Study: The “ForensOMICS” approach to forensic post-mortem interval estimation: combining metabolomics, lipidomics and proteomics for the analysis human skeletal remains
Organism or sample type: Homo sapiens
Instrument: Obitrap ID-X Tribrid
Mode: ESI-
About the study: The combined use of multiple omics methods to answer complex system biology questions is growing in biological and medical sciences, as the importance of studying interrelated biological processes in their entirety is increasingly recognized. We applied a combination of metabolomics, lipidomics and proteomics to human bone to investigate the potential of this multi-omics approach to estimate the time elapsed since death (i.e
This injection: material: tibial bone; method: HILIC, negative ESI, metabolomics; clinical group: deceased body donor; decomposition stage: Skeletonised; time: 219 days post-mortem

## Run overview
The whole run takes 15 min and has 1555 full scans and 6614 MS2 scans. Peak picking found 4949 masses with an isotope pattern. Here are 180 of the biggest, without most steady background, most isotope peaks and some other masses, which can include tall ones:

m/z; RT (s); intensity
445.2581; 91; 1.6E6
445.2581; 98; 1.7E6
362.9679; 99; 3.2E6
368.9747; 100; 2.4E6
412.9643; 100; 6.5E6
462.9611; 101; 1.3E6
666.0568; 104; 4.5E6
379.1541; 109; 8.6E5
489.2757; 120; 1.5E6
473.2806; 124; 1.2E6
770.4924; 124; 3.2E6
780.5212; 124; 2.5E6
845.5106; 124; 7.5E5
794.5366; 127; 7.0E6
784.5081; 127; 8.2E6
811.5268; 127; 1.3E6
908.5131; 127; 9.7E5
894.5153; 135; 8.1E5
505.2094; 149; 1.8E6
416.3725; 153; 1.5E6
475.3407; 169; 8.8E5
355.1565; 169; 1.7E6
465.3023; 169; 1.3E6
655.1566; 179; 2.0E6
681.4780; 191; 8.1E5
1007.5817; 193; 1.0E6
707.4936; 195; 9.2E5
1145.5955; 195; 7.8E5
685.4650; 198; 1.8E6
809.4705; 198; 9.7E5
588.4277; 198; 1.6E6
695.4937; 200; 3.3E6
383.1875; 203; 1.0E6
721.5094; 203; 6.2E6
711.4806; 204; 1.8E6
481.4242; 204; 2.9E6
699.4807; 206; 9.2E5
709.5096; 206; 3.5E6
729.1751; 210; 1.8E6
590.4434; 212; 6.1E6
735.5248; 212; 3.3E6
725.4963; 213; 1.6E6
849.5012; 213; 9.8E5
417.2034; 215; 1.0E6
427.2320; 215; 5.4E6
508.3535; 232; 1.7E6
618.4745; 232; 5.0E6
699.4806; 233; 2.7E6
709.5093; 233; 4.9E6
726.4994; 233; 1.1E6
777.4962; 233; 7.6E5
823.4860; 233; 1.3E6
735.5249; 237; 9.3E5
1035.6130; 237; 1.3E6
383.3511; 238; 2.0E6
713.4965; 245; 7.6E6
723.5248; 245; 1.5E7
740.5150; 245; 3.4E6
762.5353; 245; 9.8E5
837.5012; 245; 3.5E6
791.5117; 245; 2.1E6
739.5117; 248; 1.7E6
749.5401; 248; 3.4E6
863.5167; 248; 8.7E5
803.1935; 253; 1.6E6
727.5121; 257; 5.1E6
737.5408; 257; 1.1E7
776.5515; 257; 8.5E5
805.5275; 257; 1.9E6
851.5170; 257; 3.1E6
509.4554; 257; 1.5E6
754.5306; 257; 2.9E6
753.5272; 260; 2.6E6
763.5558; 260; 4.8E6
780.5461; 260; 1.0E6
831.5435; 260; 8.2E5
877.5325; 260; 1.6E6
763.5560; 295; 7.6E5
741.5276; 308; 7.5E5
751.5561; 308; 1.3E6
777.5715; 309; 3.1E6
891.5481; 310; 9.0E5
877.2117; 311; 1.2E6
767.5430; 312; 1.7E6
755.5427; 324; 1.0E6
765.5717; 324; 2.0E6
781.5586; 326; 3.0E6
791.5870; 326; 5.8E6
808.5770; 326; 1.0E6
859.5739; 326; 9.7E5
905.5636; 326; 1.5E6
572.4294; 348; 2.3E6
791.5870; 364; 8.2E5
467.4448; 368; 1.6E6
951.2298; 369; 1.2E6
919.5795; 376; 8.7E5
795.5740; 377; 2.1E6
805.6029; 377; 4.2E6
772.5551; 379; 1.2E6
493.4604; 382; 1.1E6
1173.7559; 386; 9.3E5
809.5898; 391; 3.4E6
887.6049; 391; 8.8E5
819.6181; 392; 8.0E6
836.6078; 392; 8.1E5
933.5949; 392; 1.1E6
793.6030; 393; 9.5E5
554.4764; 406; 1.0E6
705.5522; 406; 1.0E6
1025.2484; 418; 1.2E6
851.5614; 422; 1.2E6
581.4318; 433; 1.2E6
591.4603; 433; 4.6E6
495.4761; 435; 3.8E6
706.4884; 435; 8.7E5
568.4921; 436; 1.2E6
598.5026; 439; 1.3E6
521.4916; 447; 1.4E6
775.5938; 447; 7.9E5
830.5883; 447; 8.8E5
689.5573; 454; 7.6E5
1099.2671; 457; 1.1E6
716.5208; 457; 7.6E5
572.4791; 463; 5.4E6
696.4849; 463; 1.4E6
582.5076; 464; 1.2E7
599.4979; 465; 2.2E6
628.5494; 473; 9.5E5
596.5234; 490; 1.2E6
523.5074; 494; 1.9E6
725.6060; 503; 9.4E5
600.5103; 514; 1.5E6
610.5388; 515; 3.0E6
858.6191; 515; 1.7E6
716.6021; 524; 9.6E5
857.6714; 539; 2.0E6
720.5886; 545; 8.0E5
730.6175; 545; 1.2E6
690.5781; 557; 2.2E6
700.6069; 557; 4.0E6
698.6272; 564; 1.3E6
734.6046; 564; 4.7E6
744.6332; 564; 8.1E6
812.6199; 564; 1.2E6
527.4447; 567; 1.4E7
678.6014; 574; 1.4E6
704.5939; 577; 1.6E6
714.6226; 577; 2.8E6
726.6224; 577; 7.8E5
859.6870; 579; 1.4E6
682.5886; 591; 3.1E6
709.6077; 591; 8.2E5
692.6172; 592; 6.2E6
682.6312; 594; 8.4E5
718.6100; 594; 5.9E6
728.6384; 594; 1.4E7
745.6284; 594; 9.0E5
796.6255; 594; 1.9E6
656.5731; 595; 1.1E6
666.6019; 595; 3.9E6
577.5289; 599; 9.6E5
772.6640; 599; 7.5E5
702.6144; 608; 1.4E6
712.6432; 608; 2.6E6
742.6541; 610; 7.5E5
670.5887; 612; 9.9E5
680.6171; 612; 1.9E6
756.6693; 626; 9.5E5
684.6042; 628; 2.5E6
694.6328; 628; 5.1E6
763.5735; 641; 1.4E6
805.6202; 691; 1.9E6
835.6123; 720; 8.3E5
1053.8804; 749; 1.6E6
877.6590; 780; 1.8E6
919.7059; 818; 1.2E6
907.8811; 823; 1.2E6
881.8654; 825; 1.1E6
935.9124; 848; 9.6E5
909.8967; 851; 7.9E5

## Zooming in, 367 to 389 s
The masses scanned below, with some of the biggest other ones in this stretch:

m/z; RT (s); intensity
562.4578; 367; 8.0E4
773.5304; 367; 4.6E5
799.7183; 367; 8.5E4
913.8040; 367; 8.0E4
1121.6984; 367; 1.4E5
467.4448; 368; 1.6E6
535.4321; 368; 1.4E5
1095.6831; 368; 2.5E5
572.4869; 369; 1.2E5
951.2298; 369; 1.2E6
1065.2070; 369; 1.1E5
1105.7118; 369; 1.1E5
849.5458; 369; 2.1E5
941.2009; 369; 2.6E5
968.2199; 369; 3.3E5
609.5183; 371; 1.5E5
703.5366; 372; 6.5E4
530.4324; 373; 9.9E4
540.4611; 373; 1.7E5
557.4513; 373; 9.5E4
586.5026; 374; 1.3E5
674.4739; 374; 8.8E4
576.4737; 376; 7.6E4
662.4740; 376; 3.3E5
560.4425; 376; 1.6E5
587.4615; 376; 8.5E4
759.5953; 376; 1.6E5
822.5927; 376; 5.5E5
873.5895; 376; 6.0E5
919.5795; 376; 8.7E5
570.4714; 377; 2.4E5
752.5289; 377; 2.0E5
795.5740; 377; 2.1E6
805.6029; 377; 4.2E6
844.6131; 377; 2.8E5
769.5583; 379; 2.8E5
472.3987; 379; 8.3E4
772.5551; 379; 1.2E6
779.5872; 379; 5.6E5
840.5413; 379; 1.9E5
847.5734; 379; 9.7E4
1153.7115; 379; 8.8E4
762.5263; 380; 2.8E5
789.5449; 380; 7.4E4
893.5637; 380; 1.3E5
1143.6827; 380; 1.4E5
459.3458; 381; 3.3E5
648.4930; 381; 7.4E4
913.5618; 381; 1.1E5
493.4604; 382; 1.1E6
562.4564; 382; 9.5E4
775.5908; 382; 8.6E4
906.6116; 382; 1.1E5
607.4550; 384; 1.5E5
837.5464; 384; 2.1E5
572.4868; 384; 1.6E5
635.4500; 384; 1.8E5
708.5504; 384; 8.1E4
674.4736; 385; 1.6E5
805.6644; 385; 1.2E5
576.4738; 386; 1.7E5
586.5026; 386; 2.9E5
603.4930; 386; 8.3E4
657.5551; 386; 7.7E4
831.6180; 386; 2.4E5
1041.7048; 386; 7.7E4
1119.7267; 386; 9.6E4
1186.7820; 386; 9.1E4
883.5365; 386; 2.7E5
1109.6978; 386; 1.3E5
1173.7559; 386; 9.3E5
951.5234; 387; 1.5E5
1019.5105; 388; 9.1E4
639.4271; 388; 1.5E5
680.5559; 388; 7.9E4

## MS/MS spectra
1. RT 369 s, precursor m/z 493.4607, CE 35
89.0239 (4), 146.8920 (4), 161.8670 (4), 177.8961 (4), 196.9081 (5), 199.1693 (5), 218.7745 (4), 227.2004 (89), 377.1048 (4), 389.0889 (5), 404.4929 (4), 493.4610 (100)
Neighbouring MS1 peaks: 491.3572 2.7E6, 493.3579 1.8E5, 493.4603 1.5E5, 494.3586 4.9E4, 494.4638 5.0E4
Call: Best ion formula, uncertain: C32H61O3-. The spectrum may be mixed.
Peak formulas, by exact mass:
  493.4610 = C32H61O3- (precursor)
  227.2004 = C14H27O2-
  199.1693 = C12H23O2-
  89.0239 = C3H5O3-

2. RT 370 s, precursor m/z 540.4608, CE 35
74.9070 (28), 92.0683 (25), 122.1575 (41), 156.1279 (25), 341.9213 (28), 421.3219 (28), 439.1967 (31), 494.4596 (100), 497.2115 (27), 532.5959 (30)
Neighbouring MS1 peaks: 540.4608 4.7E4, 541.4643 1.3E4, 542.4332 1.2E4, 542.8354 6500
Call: Best ion formula, uncertain: C32H62NO5-. This scan alone may not settle the call. Much of the strong signal is not assigned to this ion.

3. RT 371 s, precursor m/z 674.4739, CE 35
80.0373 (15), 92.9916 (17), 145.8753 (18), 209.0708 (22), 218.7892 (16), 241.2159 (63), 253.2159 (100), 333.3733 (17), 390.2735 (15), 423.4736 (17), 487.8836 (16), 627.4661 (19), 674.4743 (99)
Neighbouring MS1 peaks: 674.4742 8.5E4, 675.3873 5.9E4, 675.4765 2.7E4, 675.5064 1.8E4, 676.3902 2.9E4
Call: Likely the lipid PE 31:1 (C36H70NO8P, [M-H]-).
Peak formulas, by exact mass:
  674.4743 = C36H69NO8P- (precursor)
  390.2735 = C20H41NO4P-
  253.2159 = C16H29O2-
  241.2159 = C15H29O2-

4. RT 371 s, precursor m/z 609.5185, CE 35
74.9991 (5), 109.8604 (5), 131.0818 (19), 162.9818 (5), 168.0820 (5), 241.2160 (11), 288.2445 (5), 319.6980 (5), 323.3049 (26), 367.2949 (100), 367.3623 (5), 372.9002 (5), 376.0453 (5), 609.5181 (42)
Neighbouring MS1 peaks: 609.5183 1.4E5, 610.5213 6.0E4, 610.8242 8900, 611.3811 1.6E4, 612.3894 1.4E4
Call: Likely NAOrn 15:0/16:0, CCCCCCCCCCCCCCC(=O)OC(CCCCCCCC)CCCCCCC(=O)NC(CCCN)C(=O)O or a close isomer (C36H70N2O5, [M-H]-). Class: Carboxylic acids and derivatives.
Structure candidates for C36H70N2O5 [M-H]-, most likely first:
  NAOrn 15:0/16:0, CCCCCCCCCCCCCCC(=O)OC(CCCCCCCC)CCCCCCC(=O)NC(CCCN)C(=O)O 12%
  CCCCCCCCCCCCCC(CC(=O)NC(CCCN)C(=O)O)OC(=O)CCCCCCCCCCCC(C)C (in silico) 6%
  CC(C)CCCCCCCCCCCC(=O)OC(CCCCCCCCCCC(C)C)CC(=O)NC(CCCN)C(=O)O (in silico) 5%
  none of these 77%
Peak formulas, by exact mass:
  609.5181 = C36H69N2O5- (precursor)
  367.2949 = C21H39N2O3-
  323.3049 = C20H39N2O-
  241.2160 = C15H29O2-
  168.0820 = C12H10N-
  131.0818 = C5H11N2O2-

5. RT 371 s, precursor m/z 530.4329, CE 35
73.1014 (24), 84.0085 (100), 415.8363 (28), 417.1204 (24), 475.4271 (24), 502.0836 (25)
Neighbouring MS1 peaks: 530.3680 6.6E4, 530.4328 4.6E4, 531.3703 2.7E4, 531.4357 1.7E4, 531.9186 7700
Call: Comes out with scan 2, and together they fit one molecule, C31H61NO3, as [M+HCOO]- there and [M+Cl]- here. Without that clue: Candidate ion formulas, none certain: C32H56N3O3-, score 0.12. The spectrum may be mixed.

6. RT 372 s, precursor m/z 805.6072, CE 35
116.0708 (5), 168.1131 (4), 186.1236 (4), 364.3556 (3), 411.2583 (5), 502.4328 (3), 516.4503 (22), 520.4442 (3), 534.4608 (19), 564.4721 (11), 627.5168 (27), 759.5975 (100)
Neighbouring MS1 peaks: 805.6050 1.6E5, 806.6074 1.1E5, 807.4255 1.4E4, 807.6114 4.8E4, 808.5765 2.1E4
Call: Best ion formula, uncertain: C45H81N4O8-.
Peak formulas, by exact mass:
  759.5975 = C44H79N4O6-
  516.4503 = C32H58N3O2-
  411.2583 = C20H35N4O5-
  168.1131 = C8H14N3O-
  116.0708 = C5H10NO2-

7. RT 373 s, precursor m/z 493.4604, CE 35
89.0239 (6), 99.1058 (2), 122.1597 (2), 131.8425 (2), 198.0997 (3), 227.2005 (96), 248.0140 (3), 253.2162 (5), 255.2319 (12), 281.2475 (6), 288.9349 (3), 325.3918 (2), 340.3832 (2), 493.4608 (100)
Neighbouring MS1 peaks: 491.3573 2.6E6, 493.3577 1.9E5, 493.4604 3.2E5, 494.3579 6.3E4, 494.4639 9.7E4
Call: Best ion formula, uncertain: C32H61O3-.
Structure candidates for C32H62O3 [M-H]-, most likely first:
  [(Z,12R)-12-hydroxyoctadec-9-enyl] tetradecanoate, CCCCCCCCCCCCCC(=O)OCCCCCCCCC=CCC(O)CCCCCC 42%
  14-hydroxytetradecyl (Z)-octadec-9-enoate, CCCCCCCCC=CCCCCCCCC(=O)OCCCCCCCCCCCCCCO 4%
  none of these 54%
Peak formulas, by exact mass:
  493.4608 = C32H61O3- (precursor)
  281.2475 = C18H33O2-
  255.2319 = C16H31O2-
  253.2162 = C16H29O2-
  227.2005 = C14H27O2-
  89.0239 = C3H5O3-

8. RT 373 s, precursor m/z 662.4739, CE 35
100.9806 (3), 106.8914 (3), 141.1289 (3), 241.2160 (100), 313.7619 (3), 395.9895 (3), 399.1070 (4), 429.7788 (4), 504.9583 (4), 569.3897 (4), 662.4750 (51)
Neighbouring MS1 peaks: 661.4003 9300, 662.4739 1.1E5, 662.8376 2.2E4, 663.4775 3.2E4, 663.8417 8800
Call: Likely the lipid PE 30:0 (C35H70NO8P, [M-H]-).
Peak formulas, by exact mass:
  662.4750 = C35H69NO8P- (precursor)
  241.2160 = C15H29O2-

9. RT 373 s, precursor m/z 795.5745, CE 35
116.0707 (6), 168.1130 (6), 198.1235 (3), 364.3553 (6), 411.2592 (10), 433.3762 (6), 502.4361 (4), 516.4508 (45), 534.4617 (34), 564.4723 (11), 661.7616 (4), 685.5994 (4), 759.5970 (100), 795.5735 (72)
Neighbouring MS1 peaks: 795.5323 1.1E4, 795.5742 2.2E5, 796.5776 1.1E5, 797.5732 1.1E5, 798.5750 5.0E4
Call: Appears at about the same time as scan 6, and together they fit one molecule, C44H80N4O6, as [M+HCOO]- there and [M+Cl]- here. From this scan alone: Losses from the precursor: HCl to 759.5970.

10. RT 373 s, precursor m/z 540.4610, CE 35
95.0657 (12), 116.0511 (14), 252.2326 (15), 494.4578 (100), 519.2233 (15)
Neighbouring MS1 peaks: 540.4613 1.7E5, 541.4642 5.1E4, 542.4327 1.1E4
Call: Composition C32H62NO5-; not identified further.
Peak formulas, by exact mass:
  494.4578 = C31H60NO3-
  252.2326 = C16H30NO-
  116.0511 = C8H6N-

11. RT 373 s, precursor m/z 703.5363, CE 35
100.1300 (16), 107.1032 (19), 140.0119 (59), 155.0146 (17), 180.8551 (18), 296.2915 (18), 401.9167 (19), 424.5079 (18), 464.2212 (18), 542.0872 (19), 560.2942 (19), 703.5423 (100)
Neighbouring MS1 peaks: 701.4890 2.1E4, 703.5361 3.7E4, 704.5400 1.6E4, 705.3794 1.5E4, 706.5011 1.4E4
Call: Best ion formula, uncertain: C38H76N2O7P-. This ion alone may not settle the call.

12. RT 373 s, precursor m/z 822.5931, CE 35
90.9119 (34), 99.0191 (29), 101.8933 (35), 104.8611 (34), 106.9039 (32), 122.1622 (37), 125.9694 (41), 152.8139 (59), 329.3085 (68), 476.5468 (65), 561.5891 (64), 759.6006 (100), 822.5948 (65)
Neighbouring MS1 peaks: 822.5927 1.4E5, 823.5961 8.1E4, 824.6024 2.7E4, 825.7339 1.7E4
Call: Elutes with scan 6, and the two masses fit one molecule, C44H80N4O6, as [M+HCOO]- there and [M+NO3]- here. From this scan alone: Best ion formula, uncertain: C43H84NO13-. This ion alone may not settle the call.

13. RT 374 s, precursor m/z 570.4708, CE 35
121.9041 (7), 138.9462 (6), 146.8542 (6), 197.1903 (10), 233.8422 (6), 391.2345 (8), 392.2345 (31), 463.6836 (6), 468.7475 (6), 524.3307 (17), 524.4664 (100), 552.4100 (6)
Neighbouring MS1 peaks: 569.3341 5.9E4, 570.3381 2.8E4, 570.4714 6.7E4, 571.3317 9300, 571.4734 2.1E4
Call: Best ion formula, uncertain: C33H64NO6-.
Peak formulas, by exact mass:
  524.4664 = C32H62NO4-
  197.1903 = C13H25O-

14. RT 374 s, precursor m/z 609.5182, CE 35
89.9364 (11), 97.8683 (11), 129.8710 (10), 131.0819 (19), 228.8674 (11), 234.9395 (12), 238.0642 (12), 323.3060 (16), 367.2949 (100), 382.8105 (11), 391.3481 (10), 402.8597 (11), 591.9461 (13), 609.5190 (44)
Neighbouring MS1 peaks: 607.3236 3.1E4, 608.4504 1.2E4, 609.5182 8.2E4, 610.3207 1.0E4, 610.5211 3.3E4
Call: Likely NAOrn 15:0/16:0, CCCCCCCCCCCCCCC(=O)OC(CCCCCCCC)CCCCCCC(=O)NC(CCCN)C(=O)O or a close isomer (C36H70N2O5, [M-H]-). Class: Carboxylic acids and derivatives. This scan alone may not settle the call.
Structure candidates for C36H70N2O5 [M-H]-, most likely first:
  NAOrn 15:0/16:0, CCCCCCCCCCCCCCC(=O)OC(CCCCCCCC)CCCCCCC(=O)NC(CCCN)C(=O)O 11%
  CCCCCCCCCCCCCC(CC(=O)NC(CCCN)C(=O)O)OC(=O)CCCCCCCCCCCC(C)C (in silico) 6%
  CC(C)CCCCCCCCCCCC(=O)OC(CCCCCCCCCCC(C)C)CC(=O)NC(CCCN)C(=O)O (in silico) 5%
  none of these 78%
Peak formulas, by exact mass:
  609.5190 = C36H69N2O5- (precursor)
  367.2949 = C21H39N2O3-
  323.3060 = C20H39N2O-
  131.0819 = C5H11N2O2-

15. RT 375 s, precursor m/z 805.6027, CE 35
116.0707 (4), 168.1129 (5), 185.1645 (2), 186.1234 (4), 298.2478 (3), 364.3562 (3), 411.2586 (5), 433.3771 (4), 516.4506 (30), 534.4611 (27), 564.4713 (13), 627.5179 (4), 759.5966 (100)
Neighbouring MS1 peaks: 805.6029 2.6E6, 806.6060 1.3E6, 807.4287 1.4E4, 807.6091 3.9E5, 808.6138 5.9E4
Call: Best ion formula, uncertain: C45H81N4O8-.
Peak formulas, by exact mass:
  759.5966 = C44H79N4O6-
  516.4506 = C32H58N3O2-
  411.2586 = C20H35N4O5-
  168.1129 = C8H14N3O-
  116.0707 = C5H10NO2-

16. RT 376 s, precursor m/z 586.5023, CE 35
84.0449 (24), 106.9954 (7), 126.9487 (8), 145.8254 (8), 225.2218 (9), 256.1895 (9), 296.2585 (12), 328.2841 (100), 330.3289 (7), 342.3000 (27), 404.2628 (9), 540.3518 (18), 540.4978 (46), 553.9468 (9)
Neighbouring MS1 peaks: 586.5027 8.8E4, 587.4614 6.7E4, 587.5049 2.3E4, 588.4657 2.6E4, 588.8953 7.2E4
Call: Composition C34H68NO6-; not identified further. Class: Sphingolipids.
Peak formulas, by exact mass:
  540.4978 = C33H66NO4-
  342.3000 = C20H40NO3-
  328.2841 = C19H38NO3-
  296.2585 = C18H34NO2-
  256.1895 = C14H26NO3-
  225.2218 = C15H29O-
  84.0449 = C4H6NO-

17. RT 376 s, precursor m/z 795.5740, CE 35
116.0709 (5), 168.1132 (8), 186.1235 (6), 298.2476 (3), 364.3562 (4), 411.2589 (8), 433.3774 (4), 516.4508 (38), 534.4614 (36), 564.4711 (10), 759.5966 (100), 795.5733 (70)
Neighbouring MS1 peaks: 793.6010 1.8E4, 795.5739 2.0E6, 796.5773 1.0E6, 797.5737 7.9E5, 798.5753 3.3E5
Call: Elutes with scan 6, and the two masses fit one molecule, C44H80N4O6, as [M+HCOO]- there and [M+Cl]- here. From this scan alone: Losses from the precursor: HCl to 759.5966.

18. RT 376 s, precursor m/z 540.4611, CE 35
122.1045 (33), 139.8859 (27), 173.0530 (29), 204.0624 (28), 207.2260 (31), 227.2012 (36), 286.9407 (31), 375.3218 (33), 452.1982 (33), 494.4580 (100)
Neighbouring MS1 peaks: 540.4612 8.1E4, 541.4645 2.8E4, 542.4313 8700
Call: Best ion formula, uncertain: C32H62NO5-. Much of the strong signal is not assigned to this ion.

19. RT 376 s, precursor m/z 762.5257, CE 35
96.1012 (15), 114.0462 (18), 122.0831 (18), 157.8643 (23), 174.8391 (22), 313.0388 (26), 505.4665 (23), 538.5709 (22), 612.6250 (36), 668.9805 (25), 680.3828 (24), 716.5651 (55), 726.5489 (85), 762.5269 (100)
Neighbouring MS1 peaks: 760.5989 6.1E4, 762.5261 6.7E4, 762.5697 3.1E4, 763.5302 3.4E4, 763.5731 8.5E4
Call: Losses from the precursor: HCl to 726.5489.

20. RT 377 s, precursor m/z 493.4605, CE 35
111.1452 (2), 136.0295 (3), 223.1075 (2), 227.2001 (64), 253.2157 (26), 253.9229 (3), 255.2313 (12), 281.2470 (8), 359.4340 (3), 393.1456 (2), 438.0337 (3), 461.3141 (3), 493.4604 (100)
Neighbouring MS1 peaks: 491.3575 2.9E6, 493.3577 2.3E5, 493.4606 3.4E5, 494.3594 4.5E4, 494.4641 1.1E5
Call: Best ion formula, uncertain: C32H61O3-.
Structure candidates for C32H62O3 [M-H]-, most likely first:
  [(Z,12R)-12-hydroxyoctadec-9-enyl] tetradecanoate, CCCCCCCCCCCCCC(=O)OCCCCCCCCC=CCC(O)CCCCCC 42%
  14-hydroxytetradecyl (Z)-octadec-9-enoate, CCCCCCCCC=CCCCCCCCC(=O)OCCCCCCCCCCCCCCO 4%
  none of these 54%
Peak formulas, by exact mass:
  493.4604 = C32H61O3- (precursor)
  281.2470 = C18H33O2-
  255.2313 = C16H31O2-
  253.2157 = C16H29O2-
  227.2001 = C14H27O2-

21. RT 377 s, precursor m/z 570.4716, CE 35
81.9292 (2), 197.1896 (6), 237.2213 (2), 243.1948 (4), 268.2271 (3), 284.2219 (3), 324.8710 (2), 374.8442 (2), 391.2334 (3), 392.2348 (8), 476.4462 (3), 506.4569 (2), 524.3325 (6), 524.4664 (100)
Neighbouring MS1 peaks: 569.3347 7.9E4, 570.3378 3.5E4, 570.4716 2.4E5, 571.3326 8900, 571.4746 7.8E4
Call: Best ion formula, uncertain: C33H64NO6-.
Peak formulas, by exact mass:
  524.4664 = C32H62NO4-
  197.1896 = C13H25O-

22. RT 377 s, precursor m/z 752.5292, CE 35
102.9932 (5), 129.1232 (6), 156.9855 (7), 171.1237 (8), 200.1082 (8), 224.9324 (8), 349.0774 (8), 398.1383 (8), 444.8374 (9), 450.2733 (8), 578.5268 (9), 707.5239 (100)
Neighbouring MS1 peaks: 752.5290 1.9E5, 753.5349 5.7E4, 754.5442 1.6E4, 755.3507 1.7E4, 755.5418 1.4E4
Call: Composition C42H74NO10-; not identified further. This scan alone may not settle the call. Much of the strong signal is not assigned to this ion.

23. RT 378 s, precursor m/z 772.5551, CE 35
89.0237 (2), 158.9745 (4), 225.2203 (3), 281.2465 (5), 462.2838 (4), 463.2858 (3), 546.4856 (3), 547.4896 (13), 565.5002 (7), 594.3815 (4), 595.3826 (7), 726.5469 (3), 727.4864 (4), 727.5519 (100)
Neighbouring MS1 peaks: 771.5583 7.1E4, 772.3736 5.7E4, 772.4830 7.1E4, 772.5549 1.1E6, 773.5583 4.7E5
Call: Composition C42H78NO11-; not identified further. Class: Sphingolipids.
Peak formulas, by exact mass:
  565.5002 = C39H65O2-
  281.2465 = C18H33O2-

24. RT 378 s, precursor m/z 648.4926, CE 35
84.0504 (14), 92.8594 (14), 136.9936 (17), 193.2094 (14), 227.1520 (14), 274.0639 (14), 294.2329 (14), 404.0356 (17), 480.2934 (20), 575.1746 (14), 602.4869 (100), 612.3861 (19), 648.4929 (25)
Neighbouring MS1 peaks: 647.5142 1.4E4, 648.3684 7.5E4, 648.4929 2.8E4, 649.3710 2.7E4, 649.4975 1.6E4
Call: Composition C37H66N3O6-; not identified further. This scan alone may not settle the call. The spectrum may be mixed.

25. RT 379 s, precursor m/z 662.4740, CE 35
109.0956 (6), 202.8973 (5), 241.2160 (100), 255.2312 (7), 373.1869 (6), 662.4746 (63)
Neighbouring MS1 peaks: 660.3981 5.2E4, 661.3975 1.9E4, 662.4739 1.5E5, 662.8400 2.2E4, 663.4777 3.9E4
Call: Likely the lipid PE 30:0 (C35H70NO8P, [M-H]-).
Peak formulas, by exact mass:
  662.4746 = C35H69NO8P- (precursor)
  255.2312 = C16H31O2-
  241.2160 = C15H29O2-

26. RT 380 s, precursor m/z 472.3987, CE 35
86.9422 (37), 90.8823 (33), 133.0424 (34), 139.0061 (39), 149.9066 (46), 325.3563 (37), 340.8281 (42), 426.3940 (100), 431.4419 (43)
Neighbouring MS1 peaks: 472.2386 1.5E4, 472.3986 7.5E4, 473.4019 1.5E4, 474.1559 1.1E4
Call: Best ion formula, uncertain: C27H54NO5-. Much of the strong signal is not assigned to this ion.

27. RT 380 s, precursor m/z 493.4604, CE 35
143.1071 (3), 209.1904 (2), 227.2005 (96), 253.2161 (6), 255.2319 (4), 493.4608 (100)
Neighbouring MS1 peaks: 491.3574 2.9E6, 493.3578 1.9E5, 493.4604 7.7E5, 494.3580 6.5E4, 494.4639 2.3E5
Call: Best ion formula, uncertain: C32H61O3-.
Structure candidates for C32H62O3 [M-H]-, most likely first:
  [(Z,12R)-12-hydroxyoctadec-9-enyl] tetradecanoate, CCCCCCCCCCCCCC(=O)OCCCCCCCCC=CCC(O)CCCCCC 42%
  14-hydroxytetradecyl (Z)-octadec-9-enoate, CCCCCCCCC=CCCCCCCCC(=O)OCCCCCCCCCCCCCCO 4%
  none of these 54%
Peak formulas, by exact mass:
  493.4608 = C32H61O3- (precursor)
  253.2161 = C16H29O2-
  227.2005 = C14H27O2-

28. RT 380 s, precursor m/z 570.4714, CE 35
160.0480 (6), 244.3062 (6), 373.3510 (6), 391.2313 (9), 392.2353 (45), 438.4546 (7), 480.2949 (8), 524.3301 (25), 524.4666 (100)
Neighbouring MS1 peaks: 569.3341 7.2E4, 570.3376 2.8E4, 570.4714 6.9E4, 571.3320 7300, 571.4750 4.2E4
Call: Best ion formula, uncertain: C33H64NO6-.
Peak formulas, by exact mass:
  524.4666 = C32H62NO4-

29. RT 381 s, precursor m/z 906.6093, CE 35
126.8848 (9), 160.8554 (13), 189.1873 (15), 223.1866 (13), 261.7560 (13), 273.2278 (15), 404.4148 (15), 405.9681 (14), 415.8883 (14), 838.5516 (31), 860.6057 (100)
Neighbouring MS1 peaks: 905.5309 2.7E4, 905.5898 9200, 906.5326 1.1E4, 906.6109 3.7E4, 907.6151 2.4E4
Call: Best ion formula, uncertain: C47H88NO15-. This scan alone may not settle the call.
Peak formulas, by exact mass:
  860.6057 = C46H86NO13-
  838.5516 = C42H80NO15-

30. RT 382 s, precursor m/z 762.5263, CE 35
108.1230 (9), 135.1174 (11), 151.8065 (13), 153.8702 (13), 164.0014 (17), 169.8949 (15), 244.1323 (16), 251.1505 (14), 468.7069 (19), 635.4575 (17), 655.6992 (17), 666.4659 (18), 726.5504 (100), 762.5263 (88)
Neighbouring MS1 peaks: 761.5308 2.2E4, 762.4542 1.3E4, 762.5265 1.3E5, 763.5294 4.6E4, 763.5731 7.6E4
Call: Appears at about the same time as scan 23, and the two masses fit one molecule, C41H77NO9, as [M+HCOO]- there and [M+Cl]- here. Going by this scan only: Losses from the precursor: HCl to 726.5504.

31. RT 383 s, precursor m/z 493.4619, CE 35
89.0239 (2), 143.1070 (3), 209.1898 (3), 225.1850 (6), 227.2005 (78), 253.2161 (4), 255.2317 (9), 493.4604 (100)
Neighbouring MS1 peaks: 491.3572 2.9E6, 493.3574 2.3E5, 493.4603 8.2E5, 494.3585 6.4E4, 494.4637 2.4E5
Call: Best ion formula, uncertain: C32H61O3-.
Structure candidates for C32H62O3 [M-H]-, most likely first:
  [(Z,12R)-12-hydroxyoctadec-9-enyl] tetradecanoate, CCCCCCCCCCCCCC(=O)OCCCCCCCCC=CCC(O)CCCCCC 42%
  14-hydroxytetradecyl (Z)-octadec-9-enoate, CCCCCCCCC=CCCCCCCCC(=O)OCCCCCCCCCCCCCCO 4%
  none of these 54%
Peak formulas, by exact mass:
  493.4604 = C32H61O3- (precursor)
  255.2317 = C16H31O2-
  253.2161 = C16H29O2-
  227.2005 = C14H27O2-
  225.1850 = C14H25O2-

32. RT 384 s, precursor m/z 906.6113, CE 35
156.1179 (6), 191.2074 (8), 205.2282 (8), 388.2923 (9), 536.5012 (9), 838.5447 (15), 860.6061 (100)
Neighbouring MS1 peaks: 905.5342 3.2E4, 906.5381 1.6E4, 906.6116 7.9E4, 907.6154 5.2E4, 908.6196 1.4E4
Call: Best ion formula, uncertain: C47H88NO15-. This scan alone may not settle the call.
Peak formulas, by exact mass:
  860.6061 = C46H86NO13-
  838.5447 = C42H80NO15-
  536.5012 = C34H66NO3-

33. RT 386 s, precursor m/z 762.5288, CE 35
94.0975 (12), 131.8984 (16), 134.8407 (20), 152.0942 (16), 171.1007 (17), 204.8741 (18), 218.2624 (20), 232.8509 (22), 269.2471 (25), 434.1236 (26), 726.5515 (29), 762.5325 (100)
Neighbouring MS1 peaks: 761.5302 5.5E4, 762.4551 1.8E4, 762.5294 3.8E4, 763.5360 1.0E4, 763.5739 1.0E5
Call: Elutes with scan 23, and together they fit one molecule, C41H77NO9, as [M+HCOO]- there and [M+Cl]- here. From this scan alone: Best ion formula, uncertain: C41H78O10P-. What was isolated is the M+1 isotope of that ion.

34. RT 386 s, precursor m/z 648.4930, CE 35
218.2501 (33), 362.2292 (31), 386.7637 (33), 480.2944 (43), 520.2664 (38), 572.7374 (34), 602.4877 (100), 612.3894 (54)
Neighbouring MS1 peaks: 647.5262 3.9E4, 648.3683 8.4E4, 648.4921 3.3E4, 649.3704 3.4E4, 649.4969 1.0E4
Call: Composition C37H66N3O6-; not identified further. This scan alone may not settle the call. Much of the strong signal is not assigned to this ion. The spectrum may be mixed.

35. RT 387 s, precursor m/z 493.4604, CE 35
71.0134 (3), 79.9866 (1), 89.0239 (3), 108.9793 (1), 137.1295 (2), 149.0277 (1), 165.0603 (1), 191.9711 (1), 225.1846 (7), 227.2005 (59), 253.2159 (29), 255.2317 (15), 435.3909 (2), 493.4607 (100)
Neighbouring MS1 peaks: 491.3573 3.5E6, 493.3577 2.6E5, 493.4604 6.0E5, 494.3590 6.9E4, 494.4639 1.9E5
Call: Best ion formula, uncertain: C32H61O3-.
Structure candidates for C32H62O3 [M-H]-, most likely first:
  [(Z,12R)-12-hydroxyoctadec-9-enyl] tetradecanoate, CCCCCCCCCCCCCC(=O)OCCCCCCCCC=CCC(O)CCCCCC 42%
  14-hydroxytetradecyl (Z)-octadec-9-enoate, CCCCCCCCC=CCCCCCCCC(=O)OCCCCCCCCCCCCCCO 4%
  none of these 54%
Peak formulas, by exact mass:
  493.4607 = C32H61O3- (precursor)
  255.2317 = C16H31O2-
  253.2159 = C16H29O2-
  227.2005 = C14H27O2-
  225.1846 = C14H25O2-
  89.0239 = C3H5O3-
  71.0134 = C3H3O2-

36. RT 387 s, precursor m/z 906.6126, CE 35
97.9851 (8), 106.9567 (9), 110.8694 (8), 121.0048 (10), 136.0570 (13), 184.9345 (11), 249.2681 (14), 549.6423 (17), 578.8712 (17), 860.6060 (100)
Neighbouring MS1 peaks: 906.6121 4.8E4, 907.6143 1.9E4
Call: Best ion formula, uncertain: C47H88NO15-. This scan alone may not settle the call.
Peak formulas, by exact mass:
  860.6060 = C46H86NO13-

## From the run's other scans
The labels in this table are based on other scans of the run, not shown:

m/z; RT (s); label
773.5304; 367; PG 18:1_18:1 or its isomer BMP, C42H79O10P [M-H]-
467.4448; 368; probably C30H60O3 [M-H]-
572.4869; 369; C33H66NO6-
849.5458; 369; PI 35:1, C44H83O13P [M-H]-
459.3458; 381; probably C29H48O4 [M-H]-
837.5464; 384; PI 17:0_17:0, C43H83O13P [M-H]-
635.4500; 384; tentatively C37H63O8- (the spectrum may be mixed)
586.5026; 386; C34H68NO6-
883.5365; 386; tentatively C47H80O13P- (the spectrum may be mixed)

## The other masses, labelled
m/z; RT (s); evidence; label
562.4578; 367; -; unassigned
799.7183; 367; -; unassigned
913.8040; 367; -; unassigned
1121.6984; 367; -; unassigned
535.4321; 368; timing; probably [M-H+HCOONa]- of the molecule that gives 467.4448 (C30H60O3)
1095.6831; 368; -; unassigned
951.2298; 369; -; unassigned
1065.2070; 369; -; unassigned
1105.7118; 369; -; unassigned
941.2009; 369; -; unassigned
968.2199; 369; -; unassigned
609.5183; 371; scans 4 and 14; likely NAOrn 15:0/16:0 or an isomer, C36H70N2O5 [M-H]-
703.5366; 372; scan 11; tentatively C38H76N2O7P-
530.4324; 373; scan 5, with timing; probably [M+Cl]- of the molecule that gives 540.4611 (tentatively C31H61NO3)
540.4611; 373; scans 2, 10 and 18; tentatively C32H62NO5- (the spectrum may be mixed), which with 530.4324 and 557.4513 fits [M+HCOO]- of C31H61NO3
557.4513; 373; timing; probably [M+NO3]- of the molecule that gives 540.4611 (tentatively C31H61NO3)
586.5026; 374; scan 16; C34H68NO6-
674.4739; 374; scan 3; likely PE 31:1, C36H70NO8P [M-H]-
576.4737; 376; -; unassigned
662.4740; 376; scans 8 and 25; likely PE 30:0, C35H70NO8P [M-H]-
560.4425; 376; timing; probably [M+Cl]- of the molecule that gives 570.4714 (tentatively C32H63NO4)
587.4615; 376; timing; probably [M+NO3]- of the molecule that gives 570.4714 (tentatively C32H63NO4)
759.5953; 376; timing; probably [M-H]- of the molecule that gives 805.6029 (tentatively C44H80N4O6)
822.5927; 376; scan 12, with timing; tentatively C43H84NO13-, though it may just be [M+NO3]- of the molecule that gives 805.6029 (tentatively C44H80N4O6)
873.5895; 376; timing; probably [M+HCOO+HCOONa]- of the molecule that gives 805.6029 (tentatively C44H80N4O6)
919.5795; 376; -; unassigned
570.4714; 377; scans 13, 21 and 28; tentatively C33H64NO6-, which with 560.4425 and 587.4615 fits [M+HCOO]- of C32H63NO4
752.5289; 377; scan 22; probably C42H74NO10- (the spectrum may be mixed)
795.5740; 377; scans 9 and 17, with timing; probably [M+Cl]- of the molecule that gives 805.6029 (tentatively C44H80N4O6)
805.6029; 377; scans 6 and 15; tentatively C45H81N4O8-, which with 759.5953, 795.5740 and 873.5895 fits [M+HCOO]- of C44H80N4O6
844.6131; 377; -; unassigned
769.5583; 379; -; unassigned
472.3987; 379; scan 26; tentatively C27H54NO5- (the spectrum may be mixed)
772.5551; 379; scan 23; C42H78NO11-, which with 762.5263, 789.5449 and 840.5413 fits [M+HCOO]- of C41H77NO9
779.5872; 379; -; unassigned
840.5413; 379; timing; probably [M+HCOO+HCOONa]- of the molecule that gives 772.5551 (C41H77NO9)
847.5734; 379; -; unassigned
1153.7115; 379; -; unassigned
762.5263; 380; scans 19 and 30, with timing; probably [M+Cl]- of the molecule that gives 772.5551 (C41H77NO9)
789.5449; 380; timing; probably [M+NO3]- of the molecule that gives 772.5551 (C41H77NO9)
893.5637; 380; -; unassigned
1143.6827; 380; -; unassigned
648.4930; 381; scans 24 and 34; probably C37H66N3O6- (the spectrum may be mixed)
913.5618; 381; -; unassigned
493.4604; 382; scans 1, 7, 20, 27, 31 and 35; tentatively C32H61O3- (the spectrum may be mixed)
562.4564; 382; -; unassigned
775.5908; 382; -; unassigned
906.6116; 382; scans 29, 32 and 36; tentatively C47H88NO15-
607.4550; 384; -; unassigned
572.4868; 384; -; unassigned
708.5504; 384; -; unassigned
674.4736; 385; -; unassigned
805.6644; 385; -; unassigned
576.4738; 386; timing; probably [M+Cl]- of the molecule that gives 586.5026 (C33H67NO4)
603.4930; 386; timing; probably [M+NO3]- of the molecule that gives 586.5026 (C33H67NO4)
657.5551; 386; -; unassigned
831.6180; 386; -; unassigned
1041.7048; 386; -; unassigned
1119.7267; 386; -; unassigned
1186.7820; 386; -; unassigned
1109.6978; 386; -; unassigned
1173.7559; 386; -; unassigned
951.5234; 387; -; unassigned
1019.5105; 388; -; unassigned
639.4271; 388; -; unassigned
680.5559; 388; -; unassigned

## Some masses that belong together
- At 368 s, 2 masses probably come from one molecule, C30H60O3: 467.4448 [M-H]- and 535.4321 [M-H+HCOONa]-.
- At 373 s, 3 masses probably come from one molecule, C31H61NO3: 540.4611 [M+HCOO]-, 530.4324 [M+Cl]- and 557.4513 [M+NO3]-.
- At 377 s, 3 masses probably come from one molecule, C32H63NO4: 570.4714 [M+HCOO]-, 560.4425 [M+Cl]- and 587.4615 [M+NO3]-.
- At 377 s, 4 masses probably come from one molecule, C44H80N4O6: 805.6029 [M+HCOO]-, 759.5953 [M-H]-, 795.5740 [M+Cl]- and 873.5895 [M+HCOO+HCOONa]-.
- At 379 s, 4 masses probably come from one molecule, C41H77NO9: 772.5551 [M+HCOO]-, 762.5263 [M+Cl]-, 789.5449 [M+NO3]- and 840.5413 [M+HCOO+HCOONa]-.
- At 386 s, 3 masses probably come from one molecule, C33H67NO4: 586.5026 [M+HCOO]-, 576.4738 [M+Cl]- and 603.4930 [M+NO3]-.